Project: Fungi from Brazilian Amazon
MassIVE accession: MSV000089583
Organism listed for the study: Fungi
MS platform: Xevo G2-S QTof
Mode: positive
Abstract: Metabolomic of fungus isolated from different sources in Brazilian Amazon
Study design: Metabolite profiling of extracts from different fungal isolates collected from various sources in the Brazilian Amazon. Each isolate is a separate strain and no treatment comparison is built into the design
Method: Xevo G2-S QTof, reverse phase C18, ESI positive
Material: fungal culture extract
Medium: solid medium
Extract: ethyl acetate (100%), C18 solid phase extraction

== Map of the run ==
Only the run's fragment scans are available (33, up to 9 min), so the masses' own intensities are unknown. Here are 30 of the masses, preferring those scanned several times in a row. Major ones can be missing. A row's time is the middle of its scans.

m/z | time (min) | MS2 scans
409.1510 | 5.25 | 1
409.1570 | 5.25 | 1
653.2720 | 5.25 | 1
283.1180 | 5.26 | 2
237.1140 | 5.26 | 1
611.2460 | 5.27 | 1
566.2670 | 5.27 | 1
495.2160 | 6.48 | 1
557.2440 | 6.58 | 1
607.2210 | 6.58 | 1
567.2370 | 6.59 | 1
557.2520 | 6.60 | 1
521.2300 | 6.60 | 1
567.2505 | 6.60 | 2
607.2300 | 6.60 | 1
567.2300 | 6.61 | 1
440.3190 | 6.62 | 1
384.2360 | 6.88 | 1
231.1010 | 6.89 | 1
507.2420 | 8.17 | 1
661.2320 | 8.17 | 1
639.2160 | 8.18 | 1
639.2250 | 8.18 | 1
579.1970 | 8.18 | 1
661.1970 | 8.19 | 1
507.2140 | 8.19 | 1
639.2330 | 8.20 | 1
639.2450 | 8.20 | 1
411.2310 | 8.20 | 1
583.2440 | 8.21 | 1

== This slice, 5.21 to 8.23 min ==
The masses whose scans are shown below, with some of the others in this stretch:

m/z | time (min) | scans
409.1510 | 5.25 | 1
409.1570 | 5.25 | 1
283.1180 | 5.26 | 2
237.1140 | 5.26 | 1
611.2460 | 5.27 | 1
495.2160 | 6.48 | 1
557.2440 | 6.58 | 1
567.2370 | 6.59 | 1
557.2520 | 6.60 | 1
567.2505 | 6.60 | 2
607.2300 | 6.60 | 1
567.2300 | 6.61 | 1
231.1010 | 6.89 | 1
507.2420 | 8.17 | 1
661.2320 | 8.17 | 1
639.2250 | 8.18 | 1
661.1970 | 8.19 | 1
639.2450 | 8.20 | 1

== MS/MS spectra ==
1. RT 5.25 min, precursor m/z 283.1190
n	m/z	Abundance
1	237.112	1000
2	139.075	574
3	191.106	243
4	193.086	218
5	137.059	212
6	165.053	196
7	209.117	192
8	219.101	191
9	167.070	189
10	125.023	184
Likely formula C14H18O6 ([M+H]+, ion C14H19O6+). Estimated probability 0.80.
Assigned peaks: m/z 125.023 C6H5O3+; m/z 137.059 C8H9O2+; m/z 139.075 C8H11O2+; m/z 165.053 C9H9O3+; m/z 167.070 C9H11O3+; m/z 191.106 C12H15O2+; m/z 193.086 C11H13O3+; m/z 209.117 C12H17O3+; m/z 219.101 C13H15O3+; m/z 237.112 C13H17O4+

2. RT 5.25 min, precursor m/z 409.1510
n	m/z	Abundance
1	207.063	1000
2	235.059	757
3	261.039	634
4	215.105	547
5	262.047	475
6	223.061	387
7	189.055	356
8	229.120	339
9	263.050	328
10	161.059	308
Best ion formula, uncertain: C20H25O9+. Estimated probability 0.59.
Assigned peaks: m/z 161.059 C10H9O2+; m/z 189.055 C11H9O3+; m/z 207.063 C11H11O4+; m/z 215.105 C14H15O2+; m/z 223.061 C11H11O5+; m/z 229.120 C15H17O2+; m/z 235.059 C12H11O5+; m/z 261.039 C13H9O6+

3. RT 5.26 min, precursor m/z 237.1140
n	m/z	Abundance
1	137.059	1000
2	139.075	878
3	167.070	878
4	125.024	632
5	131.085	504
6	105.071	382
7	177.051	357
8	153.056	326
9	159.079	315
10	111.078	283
Best ion formula, uncertain: C13H17O4+. Estimated probability 0.86.
Assigned peaks: m/z 105.071 C8H9+; m/z 125.024 C6H5O3+; m/z 131.085 C10H11+; m/z 137.059 C8H9O2+; m/z 139.075 C8H11O2+; m/z 153.056 C8H9O3+; m/z 159.079 C11H11O+; m/z 167.070 C9H11O3+

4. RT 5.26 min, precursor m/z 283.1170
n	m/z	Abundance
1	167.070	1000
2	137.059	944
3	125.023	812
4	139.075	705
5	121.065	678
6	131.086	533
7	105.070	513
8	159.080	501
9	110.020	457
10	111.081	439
Best ion formula, uncertain: C14H19O6+. Estimated probability 0.83.
Assigned peaks: m/z 105.070 C8H9+; m/z 111.081 C7H11O+; m/z 121.065 C8H9O+; m/z 125.023 C6H5O3+; m/z 131.086 C10H11+; m/z 137.059 C8H9O2+; m/z 139.075 C8H11O2+; m/z 159.080 C11H11O+; m/z 167.070 C9H11O3+

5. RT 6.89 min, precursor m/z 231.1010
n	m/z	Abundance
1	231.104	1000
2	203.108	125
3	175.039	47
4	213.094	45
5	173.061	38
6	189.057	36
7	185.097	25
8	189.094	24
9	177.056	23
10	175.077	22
Ion formula C14H15O3+; adduct and structure open. Estimated probability 0.97.
Assigned peaks: m/z 173.061 C11H9O2+; m/z 175.039 C10H7O3+; m/z 175.077 C11H11O2+; m/z 177.056 C10H9O3+; m/z 185.097 C13H13O+; m/z 189.057 C11H9O3+; m/z 203.108 C13H15O2+; m/z 231.104 C14H15O3+ precursor

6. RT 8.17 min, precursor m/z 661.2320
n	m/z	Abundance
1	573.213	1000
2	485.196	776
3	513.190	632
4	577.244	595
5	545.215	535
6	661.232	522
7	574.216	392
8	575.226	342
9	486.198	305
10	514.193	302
Likely CC(=O)OC1(C)C(=O)C2=COC3(C=C2C(=C2C(=O)C(C)(OC(C)=O)C(=O)C4=COC5(CCCC(C)O5)CC42)C1=O)CCCC(C)O3 (C34H38O12, [M+Na]+). Estimated probability 0.80.
Structure candidates for C34H38O12 [M+Na]+, most likely first: CC(=O)OC1(C)C(=O)C2=COC3(C=C2C(=C2C(=O)C(C)(OC(C)=O)C(=O)C4=COC5(CCCC(C)O5)CC42)C1=O)CCCC(C)O3: 0.80; not listed: 0.20
Assigned peaks: m/z 575.226 C31H36NaO9+; m/z 661.232 C34H38NaO12+ precursor

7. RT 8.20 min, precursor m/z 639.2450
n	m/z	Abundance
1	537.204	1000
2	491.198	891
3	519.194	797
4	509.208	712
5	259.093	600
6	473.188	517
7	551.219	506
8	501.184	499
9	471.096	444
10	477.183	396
Elutes with scan 6, and the two masses fit one molecule, C34H38O12, as [M+Na]+ there and [M+H]+ here. That would make the ion C34H39O12+.

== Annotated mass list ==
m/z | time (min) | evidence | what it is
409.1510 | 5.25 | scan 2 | tentatively C20H25O9+
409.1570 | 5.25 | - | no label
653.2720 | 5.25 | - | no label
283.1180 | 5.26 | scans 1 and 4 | probably C14H18O6 [M+H]+
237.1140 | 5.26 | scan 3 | tentatively C13H17O4+
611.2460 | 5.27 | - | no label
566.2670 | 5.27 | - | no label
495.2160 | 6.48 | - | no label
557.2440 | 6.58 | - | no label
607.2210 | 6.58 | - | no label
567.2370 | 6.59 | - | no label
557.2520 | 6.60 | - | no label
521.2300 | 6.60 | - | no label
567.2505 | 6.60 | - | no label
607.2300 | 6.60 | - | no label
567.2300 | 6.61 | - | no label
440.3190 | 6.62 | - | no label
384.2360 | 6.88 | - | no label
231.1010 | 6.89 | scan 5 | C14H15O3+
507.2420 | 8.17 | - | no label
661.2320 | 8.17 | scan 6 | likely CC(=O)OC1(C)C(=O)C2=COC3(C=C2C(=C2C(=O)C(C)(OC(C)=O)C(=O)C4=COC5(CCCC(C)O5)CC42)C1=O)CCCC(C)O3, C34H38O12 [M+Na]+
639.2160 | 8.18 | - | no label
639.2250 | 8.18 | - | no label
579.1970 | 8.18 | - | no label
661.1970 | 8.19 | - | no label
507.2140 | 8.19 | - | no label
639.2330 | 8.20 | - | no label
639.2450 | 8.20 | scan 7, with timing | probably [M+H]+ of the molecule that gives 661.2320 (C34H38O12)
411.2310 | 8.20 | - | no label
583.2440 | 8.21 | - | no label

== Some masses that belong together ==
- At 8.17 min, 2 masses probably come from one molecule, likely CC(=O)OC1(C)C(=O)C2=COC3(C=C2C(=C2C(=O)C(C)(OC(C)=O)C(=O)C4=COC5(CCCC(C)O5)CC42)C1=O)CCCC(C)O3 (C34H38O12): 661.2320 [M+Na]+ and 639.2450 [M+H]+.